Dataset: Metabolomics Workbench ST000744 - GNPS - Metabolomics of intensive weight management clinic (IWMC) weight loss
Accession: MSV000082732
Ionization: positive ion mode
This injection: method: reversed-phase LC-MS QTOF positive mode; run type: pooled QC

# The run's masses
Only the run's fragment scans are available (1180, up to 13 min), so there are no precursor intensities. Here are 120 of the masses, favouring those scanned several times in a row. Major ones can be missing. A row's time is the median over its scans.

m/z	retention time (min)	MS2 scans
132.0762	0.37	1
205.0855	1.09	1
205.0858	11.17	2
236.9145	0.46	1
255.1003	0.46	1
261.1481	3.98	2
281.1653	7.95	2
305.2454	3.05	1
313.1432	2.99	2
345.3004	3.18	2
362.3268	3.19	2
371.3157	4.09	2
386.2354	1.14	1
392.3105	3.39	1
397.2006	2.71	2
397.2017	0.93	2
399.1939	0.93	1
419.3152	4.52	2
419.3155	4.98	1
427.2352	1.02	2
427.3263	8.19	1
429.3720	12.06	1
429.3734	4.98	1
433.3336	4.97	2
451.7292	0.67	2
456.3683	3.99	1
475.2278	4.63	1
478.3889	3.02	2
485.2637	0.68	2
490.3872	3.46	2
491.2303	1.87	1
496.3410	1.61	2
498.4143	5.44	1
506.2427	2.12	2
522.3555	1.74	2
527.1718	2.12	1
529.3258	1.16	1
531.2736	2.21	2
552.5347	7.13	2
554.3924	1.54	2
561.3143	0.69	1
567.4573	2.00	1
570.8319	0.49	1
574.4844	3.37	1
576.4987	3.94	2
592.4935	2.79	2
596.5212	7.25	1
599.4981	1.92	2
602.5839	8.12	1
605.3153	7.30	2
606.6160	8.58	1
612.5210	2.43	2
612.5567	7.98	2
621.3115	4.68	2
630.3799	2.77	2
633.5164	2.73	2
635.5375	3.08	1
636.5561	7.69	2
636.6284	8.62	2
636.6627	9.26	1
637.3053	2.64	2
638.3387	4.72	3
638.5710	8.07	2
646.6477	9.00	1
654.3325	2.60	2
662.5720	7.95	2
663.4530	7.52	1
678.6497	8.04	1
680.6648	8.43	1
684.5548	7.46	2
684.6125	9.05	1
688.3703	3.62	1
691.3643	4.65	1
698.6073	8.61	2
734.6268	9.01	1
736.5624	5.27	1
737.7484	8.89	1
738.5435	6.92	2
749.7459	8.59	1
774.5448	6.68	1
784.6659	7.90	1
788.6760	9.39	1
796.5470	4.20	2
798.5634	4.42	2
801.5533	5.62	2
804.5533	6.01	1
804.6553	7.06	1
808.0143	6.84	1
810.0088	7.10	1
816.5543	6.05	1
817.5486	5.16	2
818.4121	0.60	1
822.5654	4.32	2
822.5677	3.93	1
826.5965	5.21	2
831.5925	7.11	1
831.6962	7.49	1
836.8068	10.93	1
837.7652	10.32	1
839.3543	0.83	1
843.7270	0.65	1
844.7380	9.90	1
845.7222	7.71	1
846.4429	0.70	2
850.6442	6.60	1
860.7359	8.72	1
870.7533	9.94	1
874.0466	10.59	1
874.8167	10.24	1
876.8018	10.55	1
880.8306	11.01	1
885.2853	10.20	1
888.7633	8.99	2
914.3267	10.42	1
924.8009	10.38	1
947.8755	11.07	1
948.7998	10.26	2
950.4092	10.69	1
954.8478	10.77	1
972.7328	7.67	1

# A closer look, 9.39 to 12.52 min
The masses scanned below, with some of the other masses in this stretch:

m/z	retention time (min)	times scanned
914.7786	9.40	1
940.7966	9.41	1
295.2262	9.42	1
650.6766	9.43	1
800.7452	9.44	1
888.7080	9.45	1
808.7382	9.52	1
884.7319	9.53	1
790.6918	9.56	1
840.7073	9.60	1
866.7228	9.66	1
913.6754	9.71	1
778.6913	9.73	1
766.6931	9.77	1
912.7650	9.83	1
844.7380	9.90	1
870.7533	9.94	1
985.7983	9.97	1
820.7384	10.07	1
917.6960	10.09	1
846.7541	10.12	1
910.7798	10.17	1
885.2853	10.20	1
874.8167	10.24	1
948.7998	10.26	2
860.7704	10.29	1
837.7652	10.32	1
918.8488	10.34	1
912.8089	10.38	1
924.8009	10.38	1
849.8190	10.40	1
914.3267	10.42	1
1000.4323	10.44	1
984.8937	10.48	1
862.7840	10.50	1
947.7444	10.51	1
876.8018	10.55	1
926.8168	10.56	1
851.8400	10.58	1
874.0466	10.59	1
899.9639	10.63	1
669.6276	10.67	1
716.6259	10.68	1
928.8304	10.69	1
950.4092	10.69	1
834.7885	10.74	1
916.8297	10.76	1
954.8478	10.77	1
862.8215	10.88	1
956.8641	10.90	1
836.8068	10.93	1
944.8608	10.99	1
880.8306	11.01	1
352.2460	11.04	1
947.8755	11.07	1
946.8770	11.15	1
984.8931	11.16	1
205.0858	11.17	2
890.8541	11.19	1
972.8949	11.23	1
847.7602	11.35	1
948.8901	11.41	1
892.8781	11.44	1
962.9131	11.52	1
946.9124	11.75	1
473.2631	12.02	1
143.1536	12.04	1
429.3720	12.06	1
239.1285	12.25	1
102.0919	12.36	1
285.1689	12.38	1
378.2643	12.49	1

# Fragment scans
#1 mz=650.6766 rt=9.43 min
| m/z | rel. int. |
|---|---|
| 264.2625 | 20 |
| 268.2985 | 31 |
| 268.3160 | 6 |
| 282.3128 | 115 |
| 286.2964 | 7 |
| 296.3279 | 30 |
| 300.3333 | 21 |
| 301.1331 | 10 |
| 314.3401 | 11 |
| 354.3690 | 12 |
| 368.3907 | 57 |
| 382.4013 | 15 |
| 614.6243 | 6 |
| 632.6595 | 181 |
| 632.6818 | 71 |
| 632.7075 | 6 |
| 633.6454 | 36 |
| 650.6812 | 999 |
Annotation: Ion formula probably C43H88NO2+. This scan alone may not settle the call.

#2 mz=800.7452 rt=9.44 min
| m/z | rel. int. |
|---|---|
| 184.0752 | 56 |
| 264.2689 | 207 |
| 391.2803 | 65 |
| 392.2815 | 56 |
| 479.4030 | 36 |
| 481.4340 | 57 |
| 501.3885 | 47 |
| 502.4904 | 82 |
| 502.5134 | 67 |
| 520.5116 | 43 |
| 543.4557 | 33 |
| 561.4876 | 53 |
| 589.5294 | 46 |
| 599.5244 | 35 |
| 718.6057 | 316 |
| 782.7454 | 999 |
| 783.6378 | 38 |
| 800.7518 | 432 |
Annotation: Ion formula probably C52H98NO4+. This scan alone may not settle the call.

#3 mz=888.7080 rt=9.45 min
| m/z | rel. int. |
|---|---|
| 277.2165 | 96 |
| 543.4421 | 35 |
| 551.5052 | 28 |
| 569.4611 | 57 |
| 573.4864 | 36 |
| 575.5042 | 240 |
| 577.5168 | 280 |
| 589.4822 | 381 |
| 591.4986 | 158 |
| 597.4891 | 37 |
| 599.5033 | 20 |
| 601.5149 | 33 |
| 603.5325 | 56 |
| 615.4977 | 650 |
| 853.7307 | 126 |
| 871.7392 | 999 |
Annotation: The ion is C57H94NO6+. Confidence 0.98. Likely class: Glycerolipids.
Peaks: 615.4977 C39H67O5+; 603.5325 C39H71O4+; 591.4986 C37H67O5+; 589.4822 C37H65O5+; 577.5168 C37H69O4+; 575.5042 C37H67O4+; 277.2165 C18H29O2+

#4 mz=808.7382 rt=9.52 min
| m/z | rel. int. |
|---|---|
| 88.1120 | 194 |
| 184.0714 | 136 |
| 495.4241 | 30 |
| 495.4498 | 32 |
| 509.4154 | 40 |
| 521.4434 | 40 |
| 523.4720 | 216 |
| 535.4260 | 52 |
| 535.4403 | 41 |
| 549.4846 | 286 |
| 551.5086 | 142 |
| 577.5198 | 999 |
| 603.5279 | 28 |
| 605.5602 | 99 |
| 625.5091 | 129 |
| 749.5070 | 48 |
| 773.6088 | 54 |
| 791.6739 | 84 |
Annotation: Level 4: C50H98NO6+.
Peaks: 577.5198 C37H69O4+; 549.4846 C35H65O4+; 523.4720 C33H63O4+; 88.1120 C5H14N+

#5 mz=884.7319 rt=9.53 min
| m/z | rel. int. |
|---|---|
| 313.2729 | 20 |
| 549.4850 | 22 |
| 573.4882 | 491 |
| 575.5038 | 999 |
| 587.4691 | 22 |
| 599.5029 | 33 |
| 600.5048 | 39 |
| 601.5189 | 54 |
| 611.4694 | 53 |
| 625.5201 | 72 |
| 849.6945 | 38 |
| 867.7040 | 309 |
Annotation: Ion formula probably C55H98NO7+.
Peaks: 867.7040 C55H95O7+ loss of NH3; 625.5201 C41H69O4+; 611.4694 C39H63O5+; 601.5189 C39H69O4+; 575.5038 C37H67O4+; 573.4882 C37H65O4+

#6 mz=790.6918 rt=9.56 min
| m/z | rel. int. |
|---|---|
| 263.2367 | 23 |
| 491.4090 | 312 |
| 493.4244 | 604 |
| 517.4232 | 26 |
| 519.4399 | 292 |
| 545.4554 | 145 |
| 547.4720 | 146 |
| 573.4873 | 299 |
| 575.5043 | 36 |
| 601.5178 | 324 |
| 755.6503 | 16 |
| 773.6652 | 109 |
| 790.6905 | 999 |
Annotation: Level 3: TG 46:3 | C49H88O6 | [M+NH4]+. Sum composition; the individual chains are not resolved.
Peaks: 790.6905 C49H92NO6+ precursor; 773.6652 C49H89O6+ loss of NH3; 601.5178 C39H69O4+ loss of C10H23NO2; 575.5043 C37H67O4+; 573.4873 C37H65O4+; 547.4720 C35H63O4+; 545.4554 C35H61O4+; 519.4399 C33H59O4+; 517.4232 C33H57O4+; 493.4244 C31H57O4+; 491.4090 C31H55O4+

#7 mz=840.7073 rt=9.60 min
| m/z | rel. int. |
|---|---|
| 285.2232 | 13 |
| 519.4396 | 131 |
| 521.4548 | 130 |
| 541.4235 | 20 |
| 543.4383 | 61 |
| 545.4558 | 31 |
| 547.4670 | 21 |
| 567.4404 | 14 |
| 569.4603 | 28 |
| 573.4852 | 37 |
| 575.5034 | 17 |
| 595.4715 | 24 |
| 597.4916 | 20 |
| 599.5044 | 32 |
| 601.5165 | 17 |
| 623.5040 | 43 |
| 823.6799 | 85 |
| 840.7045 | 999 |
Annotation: Level 3: TG 50:6 | C53H90O6 | [M+NH4]+. Sum composition; the individual chains are not resolved.
Peaks: 840.7045 C53H94NO6+ precursor; 823.6799 C53H91O6+ loss of NH3; 623.5040 C41H67O4+; 601.5165 C39H69O4+; 599.5044 C39H67O4+; 595.4715 C39H63O4+; 575.5034 C37H67O4+; 573.4852 C37H65O4+; 567.4404 C37H59O4+; 545.4558 C35H61O4+; 543.4383 C35H59O4+; 541.4235 C35H57O4+; 521.4548 C33H61O4+; 519.4396 C33H59O4+

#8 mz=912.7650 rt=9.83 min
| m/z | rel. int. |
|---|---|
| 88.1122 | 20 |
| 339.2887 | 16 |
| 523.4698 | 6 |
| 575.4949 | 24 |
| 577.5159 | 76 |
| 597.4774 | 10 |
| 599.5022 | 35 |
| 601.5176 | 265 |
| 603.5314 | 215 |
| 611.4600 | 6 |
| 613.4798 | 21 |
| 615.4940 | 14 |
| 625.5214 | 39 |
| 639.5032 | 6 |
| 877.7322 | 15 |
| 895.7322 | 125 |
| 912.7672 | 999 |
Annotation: Ion formula probably C57H102NO7+.
Peaks: 912.7672 C57H102NO7+ precursor; 895.7322 C57H99O7+ loss of NH3; 625.5214 C41H69O4+; 615.4940 C39H67O5+; 613.4798 C39H65O5+; 603.5314 C39H71O4+; 601.5176 C39H69O4+; 599.5022 C39H67O4+; 577.5159 C37H69O4+; 339.2887 C21H39O3+

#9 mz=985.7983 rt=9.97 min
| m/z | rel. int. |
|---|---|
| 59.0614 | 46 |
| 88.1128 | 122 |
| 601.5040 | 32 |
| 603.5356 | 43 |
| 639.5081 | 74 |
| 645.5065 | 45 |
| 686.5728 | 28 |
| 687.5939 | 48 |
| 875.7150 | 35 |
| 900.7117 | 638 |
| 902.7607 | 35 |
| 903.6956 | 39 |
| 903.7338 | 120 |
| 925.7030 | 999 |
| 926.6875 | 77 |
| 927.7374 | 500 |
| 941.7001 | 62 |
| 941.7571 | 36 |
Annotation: Ion formula probably C63H105N2O6+. This ion alone may not settle the call.

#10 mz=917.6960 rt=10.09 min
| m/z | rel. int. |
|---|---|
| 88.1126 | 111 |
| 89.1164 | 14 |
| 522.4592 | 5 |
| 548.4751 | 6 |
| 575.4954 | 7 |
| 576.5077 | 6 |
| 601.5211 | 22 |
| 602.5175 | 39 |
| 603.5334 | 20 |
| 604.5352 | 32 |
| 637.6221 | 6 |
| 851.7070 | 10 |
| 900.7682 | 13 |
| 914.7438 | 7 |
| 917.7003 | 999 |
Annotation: Ion formula probably C57H98KO6+. This ion alone may not settle the call.

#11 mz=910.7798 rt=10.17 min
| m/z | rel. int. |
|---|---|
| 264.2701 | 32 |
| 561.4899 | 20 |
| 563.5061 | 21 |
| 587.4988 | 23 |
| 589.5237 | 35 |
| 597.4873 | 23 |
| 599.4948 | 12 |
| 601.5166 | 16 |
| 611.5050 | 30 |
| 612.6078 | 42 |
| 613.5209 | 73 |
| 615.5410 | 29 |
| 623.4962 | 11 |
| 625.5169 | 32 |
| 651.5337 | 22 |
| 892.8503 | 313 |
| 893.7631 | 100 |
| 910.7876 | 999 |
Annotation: Ion formula probably C58H104NO6+. This scan alone may not settle the call.

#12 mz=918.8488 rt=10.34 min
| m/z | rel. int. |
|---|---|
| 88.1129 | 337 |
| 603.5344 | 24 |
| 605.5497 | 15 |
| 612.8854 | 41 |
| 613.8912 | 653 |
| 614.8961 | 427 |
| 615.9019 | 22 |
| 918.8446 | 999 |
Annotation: Ion formula probably C58H112NO6+.

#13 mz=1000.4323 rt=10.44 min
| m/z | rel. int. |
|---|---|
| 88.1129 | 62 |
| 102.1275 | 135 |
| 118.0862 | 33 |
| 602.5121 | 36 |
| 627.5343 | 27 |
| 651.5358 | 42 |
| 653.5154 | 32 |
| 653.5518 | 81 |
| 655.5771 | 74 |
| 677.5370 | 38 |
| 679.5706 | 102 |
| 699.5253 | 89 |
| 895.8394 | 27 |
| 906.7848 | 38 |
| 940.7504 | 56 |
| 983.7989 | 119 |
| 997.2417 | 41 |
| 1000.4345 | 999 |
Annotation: Fragments with one fitting formula: 118.0862 C5H12NO2+, 102.1275 C6H16N+. No formula scored well. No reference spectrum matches.

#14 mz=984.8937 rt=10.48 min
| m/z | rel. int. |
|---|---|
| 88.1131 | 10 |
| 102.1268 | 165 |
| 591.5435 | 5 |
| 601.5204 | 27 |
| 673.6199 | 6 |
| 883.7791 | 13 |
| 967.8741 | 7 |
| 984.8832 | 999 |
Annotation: Ion formula probably C63H118NO6+. Confidence 0.87. Likely class: Glycerolipids.
Peaks: 984.8832 C63H118NO6+ precursor; 601.5204 C39H69O4+

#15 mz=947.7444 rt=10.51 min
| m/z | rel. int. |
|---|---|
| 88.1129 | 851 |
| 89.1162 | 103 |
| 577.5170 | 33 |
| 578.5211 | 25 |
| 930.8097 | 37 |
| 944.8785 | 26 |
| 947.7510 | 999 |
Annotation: The ion is C59H104KO6+. This ion alone may not settle the call.

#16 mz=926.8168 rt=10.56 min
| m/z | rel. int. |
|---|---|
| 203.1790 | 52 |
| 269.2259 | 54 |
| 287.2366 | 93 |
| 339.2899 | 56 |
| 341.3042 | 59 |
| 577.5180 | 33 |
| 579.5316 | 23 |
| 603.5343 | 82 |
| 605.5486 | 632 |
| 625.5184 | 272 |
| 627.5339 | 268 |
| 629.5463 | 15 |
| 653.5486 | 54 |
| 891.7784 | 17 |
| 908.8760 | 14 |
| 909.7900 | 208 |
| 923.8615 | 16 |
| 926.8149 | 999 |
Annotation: [M+NH4]+ of TG 56:5, C59H104O6 (rule-based lipid annotation). Only the total of carbons and double bonds is known.
Peaks: 926.8149 C59H108NO6+ precursor; 909.7900 C59H105O6+ loss of NH3; 653.5486 C43H73O4+; 627.5339 C41H71O4+; 625.5184 C41H69O4+; 605.5486 C39H73O4+; 603.5343 C39H71O4+; 577.5180 C37H69O4+; 341.3042 C21H41O3+; 339.2899 C21H39O3+; 287.2366 C20H31O+; 269.2259 C20H29+; 203.1790 C15H23+

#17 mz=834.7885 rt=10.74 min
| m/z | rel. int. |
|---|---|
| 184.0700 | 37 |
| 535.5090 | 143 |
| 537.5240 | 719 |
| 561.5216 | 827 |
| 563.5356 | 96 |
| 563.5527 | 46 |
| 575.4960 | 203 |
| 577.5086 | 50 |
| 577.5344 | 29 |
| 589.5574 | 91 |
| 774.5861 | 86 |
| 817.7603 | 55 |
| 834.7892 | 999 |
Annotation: C53H104NO5+; most likely C53H100O5 as [M+NH4]+. No structure assigned. Confidence 1.00. Likely class: Glycerolipids.
Peaks: 834.7892 C53H104NO5+ precursor; 817.7603 C53H101O5+ loss of NH3; 589.5574 C39H73O3+; 561.5216 C37H69O3+; 537.5240 C35H69O3+; 535.5090 C35H67O3+

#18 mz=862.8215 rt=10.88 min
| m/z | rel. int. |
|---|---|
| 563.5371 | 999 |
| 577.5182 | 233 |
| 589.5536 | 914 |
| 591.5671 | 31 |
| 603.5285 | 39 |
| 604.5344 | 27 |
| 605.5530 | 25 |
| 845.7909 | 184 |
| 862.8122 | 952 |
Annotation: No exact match. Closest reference: TG 54:2 ([M+NH4]+ 904.8328), shifted by -42.0106 (-C2H2O). (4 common, 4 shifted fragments) Formula C55H104O5, [M+NH4]+. The formula is firmer than the structure.
Peaks: 862.8122 C55H108NO5+ precursor; 845.7909 C55H105O5+ loss of NH3; 605.5530 C39H73O4+; 589.5536 C39H73O3+; 577.5182 C37H69O4+; 563.5371 C37H71O3+

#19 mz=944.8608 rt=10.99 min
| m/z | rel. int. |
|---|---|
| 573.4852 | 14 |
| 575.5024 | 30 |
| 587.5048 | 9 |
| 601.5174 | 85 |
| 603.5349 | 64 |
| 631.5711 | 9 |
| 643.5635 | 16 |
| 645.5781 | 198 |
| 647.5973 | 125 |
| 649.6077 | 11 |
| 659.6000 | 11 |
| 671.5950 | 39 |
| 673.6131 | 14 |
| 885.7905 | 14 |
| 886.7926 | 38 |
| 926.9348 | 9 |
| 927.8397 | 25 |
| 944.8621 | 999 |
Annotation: [M+NH4]+ of TG 57:3, C60H110O6 (rule-based lipid annotation). Only the total of carbons and double bonds is known.
Peaks: 944.8621 C60H114NO6+ precursor; 927.8397 C60H111O6+ loss of NH3; 886.7926 C57H106O6+•; 885.7905 C57H105O6+ loss of C3H9N; 673.6131 C44H81O4+; 671.5950 C44H79O4+; 659.6000 C43H79O4+; 647.5973 C42H79O4+; 645.5781 C42H77O4+; 643.5635 C42H75O4+; 603.5349 C39H71O4+; 601.5174 C39H69O4+; 587.5048 C38H67O4+; 575.5024 C37H67O4+; 573.4852 C37H65O4+

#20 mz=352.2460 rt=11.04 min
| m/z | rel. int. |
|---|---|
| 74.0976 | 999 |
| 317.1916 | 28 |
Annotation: The ion is C20H34NO4+. This scan alone may not settle the call.

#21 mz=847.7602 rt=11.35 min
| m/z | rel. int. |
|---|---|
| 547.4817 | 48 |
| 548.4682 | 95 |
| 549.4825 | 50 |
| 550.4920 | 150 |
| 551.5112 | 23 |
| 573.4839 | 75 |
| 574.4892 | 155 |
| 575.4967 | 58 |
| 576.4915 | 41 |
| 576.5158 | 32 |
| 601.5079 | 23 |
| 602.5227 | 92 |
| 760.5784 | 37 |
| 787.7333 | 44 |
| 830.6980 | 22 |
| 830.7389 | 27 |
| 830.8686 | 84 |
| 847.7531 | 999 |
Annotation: Ion formula probably C53H100NO6+. The selected precursor is its M+1 isotope peak.

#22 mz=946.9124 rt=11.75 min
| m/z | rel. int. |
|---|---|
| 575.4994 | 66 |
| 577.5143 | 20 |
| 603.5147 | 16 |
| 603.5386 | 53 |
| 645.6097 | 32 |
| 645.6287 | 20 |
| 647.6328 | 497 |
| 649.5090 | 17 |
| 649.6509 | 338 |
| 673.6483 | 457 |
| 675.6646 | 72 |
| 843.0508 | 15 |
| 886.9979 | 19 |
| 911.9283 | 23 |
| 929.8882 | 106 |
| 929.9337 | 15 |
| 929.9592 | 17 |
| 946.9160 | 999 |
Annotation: Ion formula probably C61H120NO5+.
Peaks: 946.9160 C61H120NO5+ precursor; 929.8882 C61H117O5+ loss of NH3; 675.6646 C45H87O3+; 673.6483 C45H85O3+; 649.6509 C43H85O3+; 647.6328 C43H83O3+

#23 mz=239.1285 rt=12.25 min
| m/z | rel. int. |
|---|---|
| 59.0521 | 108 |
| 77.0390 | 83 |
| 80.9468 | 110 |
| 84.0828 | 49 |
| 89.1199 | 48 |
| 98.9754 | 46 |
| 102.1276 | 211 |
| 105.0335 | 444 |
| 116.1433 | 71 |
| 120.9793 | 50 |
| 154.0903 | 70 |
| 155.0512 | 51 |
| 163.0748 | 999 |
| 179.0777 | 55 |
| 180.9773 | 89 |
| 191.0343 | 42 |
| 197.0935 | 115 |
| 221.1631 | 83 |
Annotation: Fragments with one fitting formula: 102.1276 C6H16N+, 77.0390 C6H5+. No formula scored well. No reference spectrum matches.

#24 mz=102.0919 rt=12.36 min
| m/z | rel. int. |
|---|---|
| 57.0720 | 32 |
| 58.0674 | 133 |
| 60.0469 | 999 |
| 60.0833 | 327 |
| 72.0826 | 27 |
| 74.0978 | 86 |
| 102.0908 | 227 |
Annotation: Ion formula probably C5H12NO+. Some main peaks are unassigned, so the spectrum may be mixed.

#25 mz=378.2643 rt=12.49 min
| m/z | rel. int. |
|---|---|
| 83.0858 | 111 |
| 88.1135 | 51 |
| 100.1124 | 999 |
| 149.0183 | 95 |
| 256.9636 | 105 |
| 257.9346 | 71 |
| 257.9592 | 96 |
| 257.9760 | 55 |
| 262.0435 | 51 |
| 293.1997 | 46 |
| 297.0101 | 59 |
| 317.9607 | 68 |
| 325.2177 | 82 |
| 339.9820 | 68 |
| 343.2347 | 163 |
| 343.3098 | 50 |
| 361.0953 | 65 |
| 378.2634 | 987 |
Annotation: Ion formula probably C22H36NO4+. Confidence 0.82.
Peaks: 378.2634 C22H36NO4+ precursor; 100.1124 C6H14N+; 83.0858 C6H11+

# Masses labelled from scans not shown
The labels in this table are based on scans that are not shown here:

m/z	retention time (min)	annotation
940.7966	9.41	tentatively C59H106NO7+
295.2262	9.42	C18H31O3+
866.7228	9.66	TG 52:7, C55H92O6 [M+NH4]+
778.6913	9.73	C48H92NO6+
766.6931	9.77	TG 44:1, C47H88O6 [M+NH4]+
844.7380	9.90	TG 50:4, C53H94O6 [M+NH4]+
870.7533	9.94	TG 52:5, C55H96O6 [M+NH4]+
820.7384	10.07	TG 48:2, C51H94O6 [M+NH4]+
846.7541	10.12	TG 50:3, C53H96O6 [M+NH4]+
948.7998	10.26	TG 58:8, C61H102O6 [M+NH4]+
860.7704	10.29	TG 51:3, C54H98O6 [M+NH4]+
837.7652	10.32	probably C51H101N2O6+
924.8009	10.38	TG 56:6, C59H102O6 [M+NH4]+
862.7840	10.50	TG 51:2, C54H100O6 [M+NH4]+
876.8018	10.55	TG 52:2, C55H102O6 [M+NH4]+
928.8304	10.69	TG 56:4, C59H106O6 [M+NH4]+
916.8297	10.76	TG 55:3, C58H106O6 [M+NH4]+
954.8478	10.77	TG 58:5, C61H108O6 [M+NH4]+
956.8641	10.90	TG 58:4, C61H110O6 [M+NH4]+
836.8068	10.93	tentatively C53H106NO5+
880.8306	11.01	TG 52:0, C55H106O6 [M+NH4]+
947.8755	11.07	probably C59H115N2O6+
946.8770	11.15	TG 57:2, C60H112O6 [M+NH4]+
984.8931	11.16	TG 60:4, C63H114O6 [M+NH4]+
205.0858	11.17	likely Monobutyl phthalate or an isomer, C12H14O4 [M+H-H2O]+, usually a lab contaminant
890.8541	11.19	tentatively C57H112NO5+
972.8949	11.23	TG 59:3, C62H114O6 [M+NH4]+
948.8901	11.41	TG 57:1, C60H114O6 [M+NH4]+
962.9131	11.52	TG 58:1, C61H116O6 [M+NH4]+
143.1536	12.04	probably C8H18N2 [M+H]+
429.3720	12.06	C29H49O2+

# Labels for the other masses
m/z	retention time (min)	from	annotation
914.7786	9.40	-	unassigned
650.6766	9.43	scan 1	tentatively C43H88NO2+
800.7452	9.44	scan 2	tentatively C52H98NO4+
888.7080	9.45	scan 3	C57H94NO6+
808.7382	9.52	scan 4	C50H98NO6+
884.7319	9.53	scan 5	tentatively C55H98NO7+
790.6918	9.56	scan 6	TG 46:3, C49H88O6 [M+NH4]+
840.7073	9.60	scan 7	TG 50:6, C53H90O6 [M+NH4]+
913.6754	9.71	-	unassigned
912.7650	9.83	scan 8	tentatively C57H102NO7+
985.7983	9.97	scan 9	tentatively C63H105N2O6+
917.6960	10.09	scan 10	tentatively C57H98KO6+
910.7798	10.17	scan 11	tentatively C58H104NO6+
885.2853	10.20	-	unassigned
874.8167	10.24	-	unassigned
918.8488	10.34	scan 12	tentatively C58H112NO6+
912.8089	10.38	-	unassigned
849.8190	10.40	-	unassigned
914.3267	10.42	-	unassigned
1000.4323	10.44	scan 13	unassigned
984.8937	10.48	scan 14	tentatively C63H118NO6+
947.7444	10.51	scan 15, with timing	probably [M+K]+ of the molecule that gives 926.8168 (TG 56:5)
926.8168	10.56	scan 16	TG 56:5, C59H104O6 [M+NH4]+
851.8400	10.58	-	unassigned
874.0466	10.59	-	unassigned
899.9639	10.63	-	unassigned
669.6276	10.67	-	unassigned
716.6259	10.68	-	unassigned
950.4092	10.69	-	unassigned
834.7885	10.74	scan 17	probably C53H100O5 [M+NH4]+
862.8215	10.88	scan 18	probably C55H104O5 [M+NH4]+
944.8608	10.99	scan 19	TG 57:3, C60H110O6 [M+NH4]+
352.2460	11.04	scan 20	probably C20H34NO4+
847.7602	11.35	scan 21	perhaps an isotope peak of C53H100NO6+
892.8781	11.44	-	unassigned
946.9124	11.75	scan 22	tentatively C61H120NO5+
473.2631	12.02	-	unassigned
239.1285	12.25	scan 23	unassigned
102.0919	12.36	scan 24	tentatively C5H12NO+ (the spectrum may be mixed)
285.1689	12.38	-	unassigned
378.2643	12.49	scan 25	tentatively C22H36NO4+

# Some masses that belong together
- At 10.56 min, 2 masses probably come from one molecule, TG 56:5 (C59H104O6): 926.8168 [M+NH4]+ and 947.7444 [M+K]+.